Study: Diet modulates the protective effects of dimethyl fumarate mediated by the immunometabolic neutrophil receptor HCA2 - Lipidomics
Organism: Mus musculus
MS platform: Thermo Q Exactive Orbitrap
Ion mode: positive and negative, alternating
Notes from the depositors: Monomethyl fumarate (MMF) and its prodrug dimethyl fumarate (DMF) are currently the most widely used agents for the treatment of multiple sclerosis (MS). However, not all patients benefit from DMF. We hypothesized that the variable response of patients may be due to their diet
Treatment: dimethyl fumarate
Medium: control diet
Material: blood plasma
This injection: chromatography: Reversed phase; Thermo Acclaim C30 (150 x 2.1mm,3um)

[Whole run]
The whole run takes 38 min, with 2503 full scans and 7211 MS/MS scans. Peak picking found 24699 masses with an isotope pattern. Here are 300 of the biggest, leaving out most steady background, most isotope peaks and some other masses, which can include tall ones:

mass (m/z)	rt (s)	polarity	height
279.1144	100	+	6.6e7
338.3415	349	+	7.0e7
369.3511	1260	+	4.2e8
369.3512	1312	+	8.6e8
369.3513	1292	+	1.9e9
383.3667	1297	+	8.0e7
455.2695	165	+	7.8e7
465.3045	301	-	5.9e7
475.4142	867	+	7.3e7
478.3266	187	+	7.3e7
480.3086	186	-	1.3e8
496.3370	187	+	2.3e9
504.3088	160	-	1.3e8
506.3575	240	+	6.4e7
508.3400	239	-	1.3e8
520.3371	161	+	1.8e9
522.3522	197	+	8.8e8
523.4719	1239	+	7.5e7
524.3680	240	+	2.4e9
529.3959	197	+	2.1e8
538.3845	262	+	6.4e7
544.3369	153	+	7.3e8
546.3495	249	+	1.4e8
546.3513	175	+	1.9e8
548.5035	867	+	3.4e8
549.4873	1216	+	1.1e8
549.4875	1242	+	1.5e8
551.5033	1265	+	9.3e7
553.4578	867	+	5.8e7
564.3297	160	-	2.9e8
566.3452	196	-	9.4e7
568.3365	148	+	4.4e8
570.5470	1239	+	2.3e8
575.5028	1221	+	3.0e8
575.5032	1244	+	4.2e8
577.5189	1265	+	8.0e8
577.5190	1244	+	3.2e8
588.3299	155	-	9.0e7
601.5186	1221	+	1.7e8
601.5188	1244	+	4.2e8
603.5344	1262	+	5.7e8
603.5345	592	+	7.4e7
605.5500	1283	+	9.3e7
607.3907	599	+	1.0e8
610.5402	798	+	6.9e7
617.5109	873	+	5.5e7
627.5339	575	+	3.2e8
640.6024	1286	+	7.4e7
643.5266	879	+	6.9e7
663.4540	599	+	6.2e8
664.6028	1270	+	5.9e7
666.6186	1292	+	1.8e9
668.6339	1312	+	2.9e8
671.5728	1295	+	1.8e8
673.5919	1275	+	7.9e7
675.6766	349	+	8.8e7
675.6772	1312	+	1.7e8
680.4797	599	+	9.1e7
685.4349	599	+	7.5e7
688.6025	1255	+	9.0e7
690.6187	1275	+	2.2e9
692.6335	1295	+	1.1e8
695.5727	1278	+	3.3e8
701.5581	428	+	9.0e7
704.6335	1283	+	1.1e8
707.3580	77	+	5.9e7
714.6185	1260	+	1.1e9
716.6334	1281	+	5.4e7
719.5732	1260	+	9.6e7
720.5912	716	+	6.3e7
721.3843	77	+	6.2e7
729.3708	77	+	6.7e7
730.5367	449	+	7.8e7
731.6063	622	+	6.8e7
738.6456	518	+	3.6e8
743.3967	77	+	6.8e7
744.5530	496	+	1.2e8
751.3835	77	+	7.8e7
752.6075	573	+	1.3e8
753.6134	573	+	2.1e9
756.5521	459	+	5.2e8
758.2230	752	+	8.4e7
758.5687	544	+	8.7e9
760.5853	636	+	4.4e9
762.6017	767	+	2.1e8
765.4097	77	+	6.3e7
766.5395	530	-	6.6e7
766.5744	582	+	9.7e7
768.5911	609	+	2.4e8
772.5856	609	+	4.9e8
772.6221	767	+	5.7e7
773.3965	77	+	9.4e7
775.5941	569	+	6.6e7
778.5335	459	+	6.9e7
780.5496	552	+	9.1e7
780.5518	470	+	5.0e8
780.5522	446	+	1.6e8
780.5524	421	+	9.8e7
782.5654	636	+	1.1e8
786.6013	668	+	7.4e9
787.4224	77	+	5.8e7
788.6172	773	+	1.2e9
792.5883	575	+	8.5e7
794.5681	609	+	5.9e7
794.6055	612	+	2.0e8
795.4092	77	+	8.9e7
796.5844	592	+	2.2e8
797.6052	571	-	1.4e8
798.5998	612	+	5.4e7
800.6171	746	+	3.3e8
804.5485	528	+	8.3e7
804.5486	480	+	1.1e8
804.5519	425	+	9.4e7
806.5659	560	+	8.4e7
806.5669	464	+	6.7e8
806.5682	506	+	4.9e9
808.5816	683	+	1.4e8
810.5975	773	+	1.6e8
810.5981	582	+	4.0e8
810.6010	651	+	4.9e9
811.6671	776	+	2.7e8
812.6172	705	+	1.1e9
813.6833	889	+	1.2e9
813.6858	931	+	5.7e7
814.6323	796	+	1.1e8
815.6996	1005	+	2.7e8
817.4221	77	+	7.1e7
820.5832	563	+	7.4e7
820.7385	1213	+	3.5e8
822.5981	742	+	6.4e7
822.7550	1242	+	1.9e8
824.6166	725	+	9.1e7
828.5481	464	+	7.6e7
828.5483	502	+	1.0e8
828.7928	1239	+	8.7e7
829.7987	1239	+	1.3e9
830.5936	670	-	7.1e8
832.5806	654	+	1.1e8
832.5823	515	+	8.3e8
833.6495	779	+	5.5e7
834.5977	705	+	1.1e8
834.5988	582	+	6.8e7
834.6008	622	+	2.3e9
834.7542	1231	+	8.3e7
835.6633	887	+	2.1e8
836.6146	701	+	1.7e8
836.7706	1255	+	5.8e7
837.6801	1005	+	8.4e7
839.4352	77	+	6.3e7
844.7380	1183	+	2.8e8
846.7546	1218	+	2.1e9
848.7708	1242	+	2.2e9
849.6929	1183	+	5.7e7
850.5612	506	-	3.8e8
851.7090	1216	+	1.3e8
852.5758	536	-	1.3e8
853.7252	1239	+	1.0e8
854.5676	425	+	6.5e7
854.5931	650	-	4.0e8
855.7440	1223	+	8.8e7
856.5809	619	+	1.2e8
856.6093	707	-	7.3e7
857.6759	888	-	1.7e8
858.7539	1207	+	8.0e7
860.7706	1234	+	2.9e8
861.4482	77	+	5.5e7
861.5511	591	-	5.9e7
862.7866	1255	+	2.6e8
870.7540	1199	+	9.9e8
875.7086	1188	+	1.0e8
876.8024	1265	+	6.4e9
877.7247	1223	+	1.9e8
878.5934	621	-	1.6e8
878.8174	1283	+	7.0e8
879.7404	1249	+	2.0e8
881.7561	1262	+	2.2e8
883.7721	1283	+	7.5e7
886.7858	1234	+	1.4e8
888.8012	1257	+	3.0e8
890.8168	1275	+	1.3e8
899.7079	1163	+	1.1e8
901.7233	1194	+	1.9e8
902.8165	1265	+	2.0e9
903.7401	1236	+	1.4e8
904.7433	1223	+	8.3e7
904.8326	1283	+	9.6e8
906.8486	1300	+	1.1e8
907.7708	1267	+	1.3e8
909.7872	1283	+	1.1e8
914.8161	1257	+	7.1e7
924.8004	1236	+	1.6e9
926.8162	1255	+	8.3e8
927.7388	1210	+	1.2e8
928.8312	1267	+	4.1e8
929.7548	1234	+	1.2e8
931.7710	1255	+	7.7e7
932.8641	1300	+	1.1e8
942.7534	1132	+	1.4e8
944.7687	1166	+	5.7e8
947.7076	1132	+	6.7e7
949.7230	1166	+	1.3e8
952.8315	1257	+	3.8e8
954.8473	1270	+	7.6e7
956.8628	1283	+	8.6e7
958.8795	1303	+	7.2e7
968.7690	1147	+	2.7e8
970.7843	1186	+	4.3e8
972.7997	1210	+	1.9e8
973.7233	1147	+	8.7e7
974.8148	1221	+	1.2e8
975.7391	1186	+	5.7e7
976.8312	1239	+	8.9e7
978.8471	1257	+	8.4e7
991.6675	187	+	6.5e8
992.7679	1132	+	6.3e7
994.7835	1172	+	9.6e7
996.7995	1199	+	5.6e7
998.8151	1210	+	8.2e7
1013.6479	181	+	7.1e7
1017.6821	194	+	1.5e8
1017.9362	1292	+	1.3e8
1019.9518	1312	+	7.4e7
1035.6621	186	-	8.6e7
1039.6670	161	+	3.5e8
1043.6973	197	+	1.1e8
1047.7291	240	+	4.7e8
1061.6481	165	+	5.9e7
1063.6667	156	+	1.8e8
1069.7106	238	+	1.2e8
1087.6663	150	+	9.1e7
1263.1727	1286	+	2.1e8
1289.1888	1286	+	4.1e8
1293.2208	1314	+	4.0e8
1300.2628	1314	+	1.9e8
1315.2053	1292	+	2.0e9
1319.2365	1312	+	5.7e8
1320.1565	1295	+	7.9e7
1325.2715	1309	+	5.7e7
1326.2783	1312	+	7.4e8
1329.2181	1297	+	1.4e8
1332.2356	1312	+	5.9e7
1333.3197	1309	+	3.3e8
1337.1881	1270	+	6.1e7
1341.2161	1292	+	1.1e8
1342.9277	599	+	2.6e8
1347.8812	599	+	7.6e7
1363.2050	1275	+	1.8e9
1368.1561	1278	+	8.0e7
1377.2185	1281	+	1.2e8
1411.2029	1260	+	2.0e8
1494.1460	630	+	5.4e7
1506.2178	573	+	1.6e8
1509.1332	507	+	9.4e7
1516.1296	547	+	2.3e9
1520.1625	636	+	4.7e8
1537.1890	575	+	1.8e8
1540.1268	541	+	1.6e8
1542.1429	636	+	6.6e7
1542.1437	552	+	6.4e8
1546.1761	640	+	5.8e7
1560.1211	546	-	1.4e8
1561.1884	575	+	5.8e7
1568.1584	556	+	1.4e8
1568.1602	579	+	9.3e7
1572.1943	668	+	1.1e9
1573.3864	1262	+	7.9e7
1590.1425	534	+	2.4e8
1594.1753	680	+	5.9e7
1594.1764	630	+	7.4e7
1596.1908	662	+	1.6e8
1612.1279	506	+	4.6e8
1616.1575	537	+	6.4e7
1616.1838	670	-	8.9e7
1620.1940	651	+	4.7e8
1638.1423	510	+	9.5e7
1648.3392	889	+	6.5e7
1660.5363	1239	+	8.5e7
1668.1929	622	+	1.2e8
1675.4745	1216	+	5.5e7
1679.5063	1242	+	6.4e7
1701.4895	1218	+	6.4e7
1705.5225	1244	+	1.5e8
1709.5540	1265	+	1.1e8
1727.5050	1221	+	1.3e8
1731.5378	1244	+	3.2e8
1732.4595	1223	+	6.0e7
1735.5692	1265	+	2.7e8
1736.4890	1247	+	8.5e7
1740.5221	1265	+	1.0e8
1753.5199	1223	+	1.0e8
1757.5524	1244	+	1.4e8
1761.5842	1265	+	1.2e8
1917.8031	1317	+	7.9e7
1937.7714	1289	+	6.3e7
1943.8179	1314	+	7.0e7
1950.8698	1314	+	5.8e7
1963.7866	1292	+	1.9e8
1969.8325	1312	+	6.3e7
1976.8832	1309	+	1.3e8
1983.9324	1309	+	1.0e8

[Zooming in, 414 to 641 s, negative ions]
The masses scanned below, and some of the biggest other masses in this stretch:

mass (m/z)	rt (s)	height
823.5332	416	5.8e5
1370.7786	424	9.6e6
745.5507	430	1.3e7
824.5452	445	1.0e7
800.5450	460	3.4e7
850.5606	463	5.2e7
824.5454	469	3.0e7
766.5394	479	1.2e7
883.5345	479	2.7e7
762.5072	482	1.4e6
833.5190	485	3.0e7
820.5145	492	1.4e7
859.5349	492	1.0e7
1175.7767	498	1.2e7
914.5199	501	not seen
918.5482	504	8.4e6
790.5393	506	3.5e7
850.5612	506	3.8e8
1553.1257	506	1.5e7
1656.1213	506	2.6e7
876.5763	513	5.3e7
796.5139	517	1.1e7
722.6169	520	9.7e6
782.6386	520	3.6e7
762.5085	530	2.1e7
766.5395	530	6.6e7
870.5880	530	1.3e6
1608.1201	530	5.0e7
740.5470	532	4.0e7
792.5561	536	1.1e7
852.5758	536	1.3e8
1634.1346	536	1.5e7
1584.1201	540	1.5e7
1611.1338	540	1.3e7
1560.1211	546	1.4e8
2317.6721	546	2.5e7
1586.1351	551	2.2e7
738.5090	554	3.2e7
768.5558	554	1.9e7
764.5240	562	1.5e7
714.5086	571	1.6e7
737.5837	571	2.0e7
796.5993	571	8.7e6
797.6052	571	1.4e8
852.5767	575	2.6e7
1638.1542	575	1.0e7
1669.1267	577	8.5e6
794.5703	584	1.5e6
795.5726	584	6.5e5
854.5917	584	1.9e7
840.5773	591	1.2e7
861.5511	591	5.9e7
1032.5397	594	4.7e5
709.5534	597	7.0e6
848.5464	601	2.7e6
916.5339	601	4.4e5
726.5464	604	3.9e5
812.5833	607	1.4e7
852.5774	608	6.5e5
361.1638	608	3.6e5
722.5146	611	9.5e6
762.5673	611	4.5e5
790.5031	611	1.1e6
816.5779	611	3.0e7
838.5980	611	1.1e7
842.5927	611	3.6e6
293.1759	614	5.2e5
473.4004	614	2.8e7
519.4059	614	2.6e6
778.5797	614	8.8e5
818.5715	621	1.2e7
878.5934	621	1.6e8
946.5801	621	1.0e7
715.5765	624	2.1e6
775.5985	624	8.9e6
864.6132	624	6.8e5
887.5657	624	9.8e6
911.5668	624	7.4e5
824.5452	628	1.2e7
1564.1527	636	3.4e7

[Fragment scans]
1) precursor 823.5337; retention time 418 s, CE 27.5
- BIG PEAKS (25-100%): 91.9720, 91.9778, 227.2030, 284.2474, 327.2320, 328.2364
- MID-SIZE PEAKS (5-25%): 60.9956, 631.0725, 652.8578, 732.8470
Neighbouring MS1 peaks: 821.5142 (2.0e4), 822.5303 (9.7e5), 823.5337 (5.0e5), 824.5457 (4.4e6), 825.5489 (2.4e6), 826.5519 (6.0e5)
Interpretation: Ion formula probably C45H77NO10P-. What was isolated is the M+1 isotope of that ion.

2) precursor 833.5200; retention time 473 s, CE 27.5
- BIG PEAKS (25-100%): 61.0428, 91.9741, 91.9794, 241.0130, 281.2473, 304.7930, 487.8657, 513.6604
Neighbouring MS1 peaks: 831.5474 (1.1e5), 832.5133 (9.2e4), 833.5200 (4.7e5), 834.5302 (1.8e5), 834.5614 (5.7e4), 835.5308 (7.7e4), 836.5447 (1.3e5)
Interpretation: Ion formula probably C43H78O13P-.

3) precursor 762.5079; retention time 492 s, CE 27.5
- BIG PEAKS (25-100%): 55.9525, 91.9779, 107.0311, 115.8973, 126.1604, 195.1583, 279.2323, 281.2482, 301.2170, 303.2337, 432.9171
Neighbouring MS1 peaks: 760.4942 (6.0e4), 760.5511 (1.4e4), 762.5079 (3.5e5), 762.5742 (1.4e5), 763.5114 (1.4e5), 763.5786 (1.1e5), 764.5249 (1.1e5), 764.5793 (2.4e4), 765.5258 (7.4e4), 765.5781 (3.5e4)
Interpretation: Ion formula probably C43H73NO8P-. Some main peaks are unassigned, so the spectrum may be mixed.

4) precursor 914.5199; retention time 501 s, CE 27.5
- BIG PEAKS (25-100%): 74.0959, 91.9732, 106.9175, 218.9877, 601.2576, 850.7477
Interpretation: Ion formula probably C48H78NNaO12P-. Another ion of the same compound would help confirm this. Some main peaks are unassigned, so the spectrum may be mixed.

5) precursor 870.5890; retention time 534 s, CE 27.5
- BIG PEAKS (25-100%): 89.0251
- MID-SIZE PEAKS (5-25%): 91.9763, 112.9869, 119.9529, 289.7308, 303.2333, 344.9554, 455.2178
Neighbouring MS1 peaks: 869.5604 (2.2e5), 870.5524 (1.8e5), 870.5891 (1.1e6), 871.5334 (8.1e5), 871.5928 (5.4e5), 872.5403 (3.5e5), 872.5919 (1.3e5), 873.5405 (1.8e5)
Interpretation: Ion formula probably C47H85NO11P-. Another ion of the same compound would help confirm this. Estimated probability 0.76.
Peaks:
303.2333: C20H31O2-
89.0251: C3H5O3-

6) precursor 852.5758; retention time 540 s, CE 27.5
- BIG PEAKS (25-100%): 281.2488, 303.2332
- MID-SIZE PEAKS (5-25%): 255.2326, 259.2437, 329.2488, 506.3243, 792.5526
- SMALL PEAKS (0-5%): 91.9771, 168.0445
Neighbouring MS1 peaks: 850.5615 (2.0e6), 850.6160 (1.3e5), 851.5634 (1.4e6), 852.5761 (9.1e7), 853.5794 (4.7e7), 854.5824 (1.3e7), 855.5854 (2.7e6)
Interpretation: phosphatidylcholine; PC 18:1_20:4; C46H82NO8P; [M+HCOO]-.
Peaks:
792.5526: C45H79NO8P- (C2H4O2 lost)
506.3243: C25H49NO7P-
329.2488: C22H33O2-
303.2332: C20H31O2-
281.2488: C18H33O2-
259.2437: C19H31-
255.2326: C16H31O2-
168.0445: C4H11NO4P-

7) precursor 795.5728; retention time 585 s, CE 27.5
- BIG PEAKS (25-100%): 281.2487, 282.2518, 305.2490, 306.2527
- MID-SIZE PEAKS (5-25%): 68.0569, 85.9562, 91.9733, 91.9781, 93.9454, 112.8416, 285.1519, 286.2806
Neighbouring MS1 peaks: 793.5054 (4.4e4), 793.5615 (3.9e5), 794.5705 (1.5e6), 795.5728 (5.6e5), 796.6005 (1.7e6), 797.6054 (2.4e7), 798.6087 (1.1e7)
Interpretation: Ion C45H81NO8P-, likely [M-H]- of C45H82NO8P; structure open. What was isolated is the M+1 isotope of that ion. Estimated probability 0.71.

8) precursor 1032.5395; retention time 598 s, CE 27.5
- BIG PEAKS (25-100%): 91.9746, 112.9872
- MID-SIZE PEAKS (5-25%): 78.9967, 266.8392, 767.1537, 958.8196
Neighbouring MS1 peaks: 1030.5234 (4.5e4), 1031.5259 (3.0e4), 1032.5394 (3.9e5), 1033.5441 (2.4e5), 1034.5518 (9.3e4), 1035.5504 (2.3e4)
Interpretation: Ion formula probably C50H82NO21-. A better scan would help confirm this. Estimated probability 0.71.
Peaks:
112.9872: C4HO4-

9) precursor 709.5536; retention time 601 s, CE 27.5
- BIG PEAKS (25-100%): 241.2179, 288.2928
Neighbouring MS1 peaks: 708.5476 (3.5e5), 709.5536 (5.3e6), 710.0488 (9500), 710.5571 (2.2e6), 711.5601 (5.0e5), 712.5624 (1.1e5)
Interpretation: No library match. Candidate ion formulas, none certain: C37H78N2O8P- 0.17.

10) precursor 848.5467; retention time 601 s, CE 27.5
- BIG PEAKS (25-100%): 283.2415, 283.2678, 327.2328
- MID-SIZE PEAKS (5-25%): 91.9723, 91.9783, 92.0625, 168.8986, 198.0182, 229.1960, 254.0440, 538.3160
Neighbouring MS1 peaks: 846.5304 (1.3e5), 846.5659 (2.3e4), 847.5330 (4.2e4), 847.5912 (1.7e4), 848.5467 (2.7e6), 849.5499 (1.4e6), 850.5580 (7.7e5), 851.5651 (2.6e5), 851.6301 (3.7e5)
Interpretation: Ion formula probably C47H79NO10P-. A better scan would help confirm this.

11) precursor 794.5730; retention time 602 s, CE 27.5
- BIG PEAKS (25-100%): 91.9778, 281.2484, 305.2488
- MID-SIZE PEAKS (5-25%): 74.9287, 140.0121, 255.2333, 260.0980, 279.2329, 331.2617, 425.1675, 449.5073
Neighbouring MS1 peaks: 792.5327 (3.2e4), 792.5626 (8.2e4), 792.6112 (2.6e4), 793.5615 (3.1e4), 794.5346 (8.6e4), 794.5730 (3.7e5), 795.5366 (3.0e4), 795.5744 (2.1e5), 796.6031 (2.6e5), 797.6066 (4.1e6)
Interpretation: Ion C45H81NO8P-, likely [M-H]- of C45H82NO8P; structure open. Estimated probability 0.91. Class: Glycerophospholipids.
Peaks:
449.5073: C32H65-
305.2488: C20H33O2-
281.2484: C18H33O2-
279.2329: C18H31O2-
255.2333: C16H31O2-
140.0121: C2H7NO4P-
Candidates for C45H82NO8P [M-H]-, with the chance of each:
PE-NMe2(18:1(11Z)/20:3(5Z,8Z,11Z)), CCCCCCC=CCCCCCCCCCC(=O)OCC(COP(=O)(O)OCCN(C)C)OC(=O)CCCC=CCC=CCC=CCCCCCCCC: 14%
PE-NMe2(20:3(5Z,8Z,11Z)/18:1(9Z)), CCCCCCCCC=CCC=CCC=CCCCC(=O)OCC(COP(=O)(O)OCCN(C)C)OC(=O)CCCCCCCC=CCCCCCCCC: 12%
something else: 74%

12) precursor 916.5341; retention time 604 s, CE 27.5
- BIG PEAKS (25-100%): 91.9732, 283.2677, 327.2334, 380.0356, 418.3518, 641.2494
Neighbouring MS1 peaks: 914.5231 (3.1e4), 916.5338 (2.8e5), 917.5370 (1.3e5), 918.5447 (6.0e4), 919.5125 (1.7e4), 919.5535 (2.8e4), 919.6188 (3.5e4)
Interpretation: Ion formula probably C50H79NO12P-. Some main peaks are unassigned, so the spectrum may be mixed.

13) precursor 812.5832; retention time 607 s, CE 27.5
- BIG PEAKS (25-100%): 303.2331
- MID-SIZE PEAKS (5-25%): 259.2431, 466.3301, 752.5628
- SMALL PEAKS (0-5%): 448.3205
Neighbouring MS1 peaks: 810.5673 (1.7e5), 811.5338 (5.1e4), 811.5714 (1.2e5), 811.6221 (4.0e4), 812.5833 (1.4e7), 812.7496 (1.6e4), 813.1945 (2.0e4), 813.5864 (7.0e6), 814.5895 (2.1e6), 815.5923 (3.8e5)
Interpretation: Tentatively the lipid PC O-36:4 (C44H82NO7P, [M+HCOO]-). Estimated probability 0.59.
Peaks:
752.5628: C43H79NO7P- (C2H4O2 lost)
466.3301: C23H49NO6P-
448.3205: C23H47NO5P-
303.2331: C20H31O2-
259.2431: C19H31-

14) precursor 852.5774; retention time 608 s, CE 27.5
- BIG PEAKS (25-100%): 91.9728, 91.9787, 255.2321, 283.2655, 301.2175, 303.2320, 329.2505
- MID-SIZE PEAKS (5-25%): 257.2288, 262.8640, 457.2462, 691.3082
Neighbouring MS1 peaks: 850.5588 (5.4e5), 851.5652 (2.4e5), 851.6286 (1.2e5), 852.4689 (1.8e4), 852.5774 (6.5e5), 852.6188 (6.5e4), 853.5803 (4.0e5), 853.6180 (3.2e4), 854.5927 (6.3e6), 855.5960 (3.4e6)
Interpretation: Ion C47H83NO10P-, likely [M+HCOO]- of C46H82NO8P; structure open. Estimated probability 0.80. Class: Glycerophospholipids.
Peaks:
329.2505: C22H33O2-
303.2320: C20H31O2-
301.2175: C20H29O2-
283.2655: C18H35O2-
257.2288: C19H29-
255.2321: C16H31O2-

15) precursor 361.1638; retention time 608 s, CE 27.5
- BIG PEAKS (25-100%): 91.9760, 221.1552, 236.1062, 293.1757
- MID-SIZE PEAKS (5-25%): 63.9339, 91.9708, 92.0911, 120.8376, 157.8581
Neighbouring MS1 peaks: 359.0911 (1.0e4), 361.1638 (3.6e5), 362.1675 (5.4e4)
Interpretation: Ion C18H26NaO6-, likely [M-H+HCOONa]- of C17H26O4; structure open. Another ion of the same compound would help confirm this. Estimated probability 0.72.
Peaks:
236.1062: C13H16O4-•
221.1552: C14H21O2- (C4H5NaO4 lost)

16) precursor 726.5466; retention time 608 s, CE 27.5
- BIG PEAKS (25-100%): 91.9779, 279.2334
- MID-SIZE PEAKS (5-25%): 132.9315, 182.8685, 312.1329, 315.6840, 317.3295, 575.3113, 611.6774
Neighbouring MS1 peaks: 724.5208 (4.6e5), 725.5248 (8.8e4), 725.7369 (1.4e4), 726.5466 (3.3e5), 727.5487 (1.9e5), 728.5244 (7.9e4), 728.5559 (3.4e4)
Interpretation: Tentatively the lipid PE O-36:3 (C41H78NO7P, [M-H]-). Estimated probability 0.61.
Peaks:
279.2334: C18H31O2-

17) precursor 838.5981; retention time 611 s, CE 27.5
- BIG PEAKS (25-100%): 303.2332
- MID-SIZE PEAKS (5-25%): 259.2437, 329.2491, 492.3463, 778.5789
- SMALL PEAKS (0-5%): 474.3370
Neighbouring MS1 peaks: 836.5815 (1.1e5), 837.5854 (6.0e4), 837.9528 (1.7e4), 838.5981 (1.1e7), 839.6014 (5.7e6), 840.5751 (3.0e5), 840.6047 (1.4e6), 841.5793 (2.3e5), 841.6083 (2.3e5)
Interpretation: Ion C47H85NO9P-, likely [M+HCOO]- of C46H84NO7P; structure open. Estimated probability 0.93. Class: Glycerophospholipids.
Peaks:
778.5789: C45H81NO7P- (C2H4O2 lost)
492.3463: C25H51NO6P-
474.3370: C25H49NO5P-
329.2491: C22H33O2-
303.2332: C20H31O2-
259.2437: C19H31-

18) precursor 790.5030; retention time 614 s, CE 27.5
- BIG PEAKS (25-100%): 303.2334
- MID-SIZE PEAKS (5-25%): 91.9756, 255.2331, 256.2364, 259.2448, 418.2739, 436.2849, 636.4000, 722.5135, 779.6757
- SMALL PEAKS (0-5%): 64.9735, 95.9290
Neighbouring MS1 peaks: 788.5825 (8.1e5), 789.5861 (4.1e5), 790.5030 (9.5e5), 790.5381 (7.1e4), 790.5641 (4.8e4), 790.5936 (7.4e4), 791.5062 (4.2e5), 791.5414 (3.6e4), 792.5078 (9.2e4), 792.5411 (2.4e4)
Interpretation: Probably PE O-36:5, C41H74NO7P, as [M-H+HCOONa]-. Another ion of the same compound would help confirm this. Estimated probability 0.89.
Peaks:
636.4000: C33H60NNaO7P- (C9H14O2 lost)
259.2448: C19H31-
255.2331: C16H31O2-

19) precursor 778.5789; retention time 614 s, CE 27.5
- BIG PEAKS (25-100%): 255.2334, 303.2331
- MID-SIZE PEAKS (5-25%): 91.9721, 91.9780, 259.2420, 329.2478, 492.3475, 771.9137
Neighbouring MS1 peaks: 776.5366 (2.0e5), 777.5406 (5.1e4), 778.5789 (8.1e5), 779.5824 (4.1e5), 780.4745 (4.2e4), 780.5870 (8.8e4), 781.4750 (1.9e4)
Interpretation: Ion C45H81NO7P-, likely [M-H]- of C45H82NO7P; structure open. Estimated probability 0.88. Class: Glycerophospholipids.
Peaks:
492.3475: C25H51NO6P-
329.2478: C22H33O2-
303.2331: C20H31O2-
259.2420: C19H31-
255.2334: C16H31O2-

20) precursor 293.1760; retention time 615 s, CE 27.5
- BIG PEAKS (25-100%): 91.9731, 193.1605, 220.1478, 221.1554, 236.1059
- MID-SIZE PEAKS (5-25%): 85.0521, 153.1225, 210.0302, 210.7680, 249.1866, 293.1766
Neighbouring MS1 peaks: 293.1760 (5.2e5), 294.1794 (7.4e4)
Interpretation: Likely CC(C)(C)C1=CC(O)(CCC(=O)O)C=C(C(C)(C)C)C1=O or a close isomer (C17H26O4, [M-H]-). Estimated probability 0.79. Class: Prenol lipids.
Peaks:
293.1766: C17H25O4- (precursor)
249.1866: C16H25O2- (CO2 lost)
236.1059: C13H16O4-•
221.1554: C14H21O2- (C3H4O2 lost)
220.1478: C14H20O2-•
193.1605: C13H21O- (C4H4O3 lost)
Candidates for C17H26O4 [M-H]-, with the chance of each:
CC(C)(C)C1=CC(O)(CCC(=O)O)C=C(C(C)(C)C)C1=O: 43%
something else: 57%

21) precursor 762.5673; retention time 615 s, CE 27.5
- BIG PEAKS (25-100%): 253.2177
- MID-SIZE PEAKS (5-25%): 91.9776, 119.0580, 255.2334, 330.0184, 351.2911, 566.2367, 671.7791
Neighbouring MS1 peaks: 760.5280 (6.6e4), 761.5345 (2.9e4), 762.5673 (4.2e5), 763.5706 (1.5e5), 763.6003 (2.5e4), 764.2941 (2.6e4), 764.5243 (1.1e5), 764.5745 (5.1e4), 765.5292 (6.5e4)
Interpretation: Tentatively the lipid PC O-32:1 (C40H80NO7P, [M+HCOO]-). Estimated probability 0.62.
Peaks:
351.2911: C22H39O3-
255.2334: C16H31O2-
253.2177: C16H29O2-

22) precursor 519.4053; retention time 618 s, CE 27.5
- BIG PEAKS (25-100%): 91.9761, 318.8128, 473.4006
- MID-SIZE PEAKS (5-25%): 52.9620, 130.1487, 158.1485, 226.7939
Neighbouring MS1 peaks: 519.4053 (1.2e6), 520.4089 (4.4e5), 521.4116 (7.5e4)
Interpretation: Ion formula probably C32H55O5-. Estimated probability 0.81.
Peaks:
473.4006: C31H53O3- (CH2O2 lost)

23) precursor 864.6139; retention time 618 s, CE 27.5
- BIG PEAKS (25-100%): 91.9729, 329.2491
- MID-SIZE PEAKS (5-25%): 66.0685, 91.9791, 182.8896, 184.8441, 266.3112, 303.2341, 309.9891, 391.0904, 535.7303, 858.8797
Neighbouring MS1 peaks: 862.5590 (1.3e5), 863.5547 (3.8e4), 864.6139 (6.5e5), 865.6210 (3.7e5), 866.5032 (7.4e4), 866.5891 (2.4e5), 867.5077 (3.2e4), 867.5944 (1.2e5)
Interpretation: Ion C49H87NO9P-, likely [M+HCOO]- of C48H86NO7P; structure open. Estimated probability 0.80. Class: Glycerophospholipids. A better scan would help confirm this.
Peaks:
329.2491: C22H33O2-
309.9891: C12H7O8P-•
303.2341: C20H31O2-

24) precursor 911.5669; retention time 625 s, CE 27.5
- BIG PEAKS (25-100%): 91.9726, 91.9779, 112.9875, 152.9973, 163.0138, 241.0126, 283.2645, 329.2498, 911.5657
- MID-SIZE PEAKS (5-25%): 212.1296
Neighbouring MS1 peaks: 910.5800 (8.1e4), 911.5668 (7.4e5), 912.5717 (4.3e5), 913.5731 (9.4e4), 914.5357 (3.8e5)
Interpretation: Fragments are those of a phosphatidylinositol. Mass fits PI 18:0_22:5, C49H85O13P, as [M-H]-.
Peaks:
911.5657: C49H84O13P- (precursor)
329.2498: C22H33O2-
283.2645: C18H35O2-
241.0126: C6H10O8P-
152.9973: C3H6O5P-
112.9875: C4HO4-

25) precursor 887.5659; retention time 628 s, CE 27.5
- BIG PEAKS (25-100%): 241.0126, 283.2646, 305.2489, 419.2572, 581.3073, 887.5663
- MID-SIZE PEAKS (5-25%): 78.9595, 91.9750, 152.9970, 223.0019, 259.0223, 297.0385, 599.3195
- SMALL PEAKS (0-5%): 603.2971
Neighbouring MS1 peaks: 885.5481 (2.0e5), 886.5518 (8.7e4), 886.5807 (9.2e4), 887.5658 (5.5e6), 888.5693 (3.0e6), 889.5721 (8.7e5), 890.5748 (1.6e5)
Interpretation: The fragments point to phosphatidylinositol: PI 18:0_20:3, C47H85O13P, [M-H]-.
Peaks:
887.5663: C47H84O13P- (precursor)
603.2971: C29H48O11P-
599.3195: C27H52O12P-
581.3073: C27H50O11P-
419.2572: C21H40O6P-
305.2489: C20H33O2-
297.0385: C9H14O9P-
283.2646: C18H35O2-
259.0223: C6H12O9P-
241.0126: C6H10O8P-
223.0019: C6H8O7P-
152.9970: C3H6O5P-
78.9595: O3P-

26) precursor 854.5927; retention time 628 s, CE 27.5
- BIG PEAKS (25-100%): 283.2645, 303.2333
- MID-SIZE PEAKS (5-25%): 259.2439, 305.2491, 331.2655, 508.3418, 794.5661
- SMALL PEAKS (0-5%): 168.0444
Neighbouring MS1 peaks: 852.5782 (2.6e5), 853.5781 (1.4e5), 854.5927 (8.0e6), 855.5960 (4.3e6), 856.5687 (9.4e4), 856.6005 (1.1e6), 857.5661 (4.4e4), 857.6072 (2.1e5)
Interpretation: The fragments point to phosphatidylcholine: PC 18:0_20:4, C46H84NO8P, [M+HCOO]-.
Peaks:
508.3418: C25H51NO7P-
331.2655: C22H35O2-
305.2491: C20H33O2-
303.2333: C20H31O2-
283.2645: C18H35O2-
259.2439: C19H31-
168.0444: C4H11NO4P-

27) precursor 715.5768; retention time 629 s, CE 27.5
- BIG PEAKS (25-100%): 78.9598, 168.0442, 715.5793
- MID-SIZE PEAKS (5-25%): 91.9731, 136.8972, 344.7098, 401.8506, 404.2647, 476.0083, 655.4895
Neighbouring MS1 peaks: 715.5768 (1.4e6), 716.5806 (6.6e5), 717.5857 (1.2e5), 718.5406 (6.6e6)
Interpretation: The ion is C40H80N2O6P-. Another ion of the same compound would help confirm this. Estimated probability 0.95.
Peaks:
715.5793: C40H80N2O6P- (precursor)
168.0442: C4H11NO4P-
78.9598: O3P-

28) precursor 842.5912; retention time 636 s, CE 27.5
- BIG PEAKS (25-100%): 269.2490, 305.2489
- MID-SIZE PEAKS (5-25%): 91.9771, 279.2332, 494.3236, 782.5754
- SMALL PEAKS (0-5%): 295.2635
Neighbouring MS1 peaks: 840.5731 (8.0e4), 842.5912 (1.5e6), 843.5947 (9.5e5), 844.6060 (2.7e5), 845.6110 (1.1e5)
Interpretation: Lipid: PC 17:0_20:3 (C45H84NO8P, [M+HCOO]-).
Peaks:
782.5754: C44H81NO8P- (C2H4O2 lost)
494.3236: C24H49NO7P-
305.2489: C20H33O2-
295.2635: C19H35O2-
279.2332: C18H31O2-
269.2490: C17H33O2-

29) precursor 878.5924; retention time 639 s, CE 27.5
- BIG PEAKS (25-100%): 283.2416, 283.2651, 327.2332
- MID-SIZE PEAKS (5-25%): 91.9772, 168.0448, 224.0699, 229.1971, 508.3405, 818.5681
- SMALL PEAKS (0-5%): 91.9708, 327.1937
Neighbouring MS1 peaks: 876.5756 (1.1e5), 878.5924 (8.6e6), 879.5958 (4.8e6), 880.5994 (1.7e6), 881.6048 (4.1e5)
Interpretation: PC 18:0_22:6, C48H84NO8P, [M+HCOO]-; phosphatidylcholine by its class-specific fragments.
Peaks:
818.5681: C47H81NO8P- (C2H4O2 lost)
508.3405: C25H51NO7P-
327.1937: C14H32O6P-
283.2651: C18H35O2-
229.1971: C17H25-
224.0699: C7H15NO5P-

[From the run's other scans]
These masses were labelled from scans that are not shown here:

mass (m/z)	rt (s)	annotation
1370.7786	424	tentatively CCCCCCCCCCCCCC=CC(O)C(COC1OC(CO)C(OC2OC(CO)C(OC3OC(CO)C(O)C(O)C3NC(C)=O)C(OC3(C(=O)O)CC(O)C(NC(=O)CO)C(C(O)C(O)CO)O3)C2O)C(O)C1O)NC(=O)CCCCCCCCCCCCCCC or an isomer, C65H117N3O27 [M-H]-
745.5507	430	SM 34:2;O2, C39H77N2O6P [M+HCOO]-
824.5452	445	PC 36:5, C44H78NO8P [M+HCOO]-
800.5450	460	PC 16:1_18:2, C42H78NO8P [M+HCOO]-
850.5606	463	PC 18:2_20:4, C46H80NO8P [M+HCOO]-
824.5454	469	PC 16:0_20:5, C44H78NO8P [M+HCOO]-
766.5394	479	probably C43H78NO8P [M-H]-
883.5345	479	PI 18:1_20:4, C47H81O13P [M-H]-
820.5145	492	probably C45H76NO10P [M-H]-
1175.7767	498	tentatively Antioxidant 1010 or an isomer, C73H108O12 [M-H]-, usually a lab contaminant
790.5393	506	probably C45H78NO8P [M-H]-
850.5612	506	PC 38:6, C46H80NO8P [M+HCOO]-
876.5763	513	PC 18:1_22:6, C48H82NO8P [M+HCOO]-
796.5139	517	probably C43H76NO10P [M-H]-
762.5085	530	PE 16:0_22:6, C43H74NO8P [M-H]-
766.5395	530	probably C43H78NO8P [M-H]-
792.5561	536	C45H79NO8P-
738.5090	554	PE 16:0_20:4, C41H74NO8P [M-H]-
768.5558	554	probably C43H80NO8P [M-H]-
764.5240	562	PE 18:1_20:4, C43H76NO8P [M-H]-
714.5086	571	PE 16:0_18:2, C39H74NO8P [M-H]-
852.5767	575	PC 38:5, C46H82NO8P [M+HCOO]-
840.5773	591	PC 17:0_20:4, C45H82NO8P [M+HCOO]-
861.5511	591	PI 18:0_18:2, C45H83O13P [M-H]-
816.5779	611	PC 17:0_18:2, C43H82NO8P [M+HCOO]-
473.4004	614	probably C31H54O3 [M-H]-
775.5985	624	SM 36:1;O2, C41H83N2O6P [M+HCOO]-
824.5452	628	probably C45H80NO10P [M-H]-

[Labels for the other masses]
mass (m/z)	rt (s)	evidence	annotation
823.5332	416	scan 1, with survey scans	probably an isotope peak of 822.5300
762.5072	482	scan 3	tentatively C43H73NO8P- (the spectrum may be mixed)
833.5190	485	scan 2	tentatively C43H78O13P-
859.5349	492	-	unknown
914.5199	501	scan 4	tentatively C48H78NNaO12P- (the spectrum may be mixed) (not in the survey scan, so doubtful)
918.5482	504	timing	probably [M+HCOO+HCOONa]- of the molecule that gives 850.5612 (PC 38:6)
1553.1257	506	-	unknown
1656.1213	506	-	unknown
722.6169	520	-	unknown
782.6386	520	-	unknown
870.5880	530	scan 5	tentatively C47H85NO11P-
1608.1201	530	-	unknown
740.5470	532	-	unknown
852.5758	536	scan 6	PC 18:1_20:4, C46H82NO8P [M+HCOO]-
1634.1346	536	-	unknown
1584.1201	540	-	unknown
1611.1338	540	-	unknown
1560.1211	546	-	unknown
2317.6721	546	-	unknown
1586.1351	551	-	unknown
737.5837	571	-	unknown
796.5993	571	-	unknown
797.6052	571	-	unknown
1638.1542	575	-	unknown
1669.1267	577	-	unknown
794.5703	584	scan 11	probably C45H82NO8P [M-H]-
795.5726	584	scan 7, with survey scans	probably an isotope peak of 794.5703
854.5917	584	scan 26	PC 18:0_20:4, C46H84NO8P [M+HCOO]-
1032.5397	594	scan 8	tentatively C50H82NO21-
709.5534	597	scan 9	unknown
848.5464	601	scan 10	tentatively C47H79NO10P-
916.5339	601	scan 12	tentatively C50H79NO12P- (the spectrum may be mixed)
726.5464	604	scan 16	tentatively PE O-36:3, C41H78NO7P [M-H]-
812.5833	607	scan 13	tentatively PC O-36:4, C44H82NO7P [M+HCOO]-
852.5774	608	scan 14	probably C46H82NO8P [M+HCOO]-
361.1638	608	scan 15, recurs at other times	probably C17H26O4 [M-H+HCOONa]- (perhaps background, or a peak's tail)
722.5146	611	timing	probably [M-H]- of the molecule that gives 790.5031 (likely PE O-36:5)
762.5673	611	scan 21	tentatively PC O-32:1, C40H80NO7P [M+HCOO]-
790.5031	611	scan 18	likely PE O-36:5, C41H74NO7P [M-H+HCOONa]-
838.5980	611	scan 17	probably C46H84NO7P [M+HCOO]-
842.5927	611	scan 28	PC 17:0_20:3, C45H84NO8P [M+HCOO]-
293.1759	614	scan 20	likely CC(C)(C)C1=CC(O)(CCC(=O)O)C=C(C(C)(C)C)C1=O or an isomer, C17H26O4 [M-H]-, usually a lab contaminant
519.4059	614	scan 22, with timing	probably [M+HCOO]- of the molecule that gives 473.4004 (C31H54O3)
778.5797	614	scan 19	probably C45H82NO7P [M-H]-
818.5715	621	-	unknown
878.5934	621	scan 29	PC 18:0_22:6, C48H84NO8P [M+HCOO]-
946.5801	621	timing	probably [M+HCOO+HCOONa]- of the molecule that gives 878.5934 (PC 18:0_22:6)
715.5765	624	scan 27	probably C40H80N2O6P-
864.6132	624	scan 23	probably C48H86NO7P [M+HCOO]-
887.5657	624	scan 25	PI 18:0_20:3, C47H85O13P [M-H]-
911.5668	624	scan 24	PI 18:0_22:5, C49H85O13P [M-H]-
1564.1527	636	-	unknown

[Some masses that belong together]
- At 506 s, 2 masses probably come from one molecule, PC 38:6 (C46H80NO8P): 850.5612 [M+HCOO]- and 918.5482 [M+HCOO+HCOONa]-.
- At 611 s, 2 masses probably come from one molecule, likely PE O-36:5 (C41H74NO7P): 790.5031 [M-H+HCOONa]- and 722.5146 [M-H]-.
- At 614 s, 2 masses probably come from one molecule, C31H54O3: 473.4004 [M-H]- and 519.4059 [M+HCOO]-.
- At 621 s, 2 masses probably come from one molecule, PC 18:0_22:6 (C48H84NO8P): 878.5934 [M+HCOO]- and 946.5801 [M+HCOO+HCOONa]-.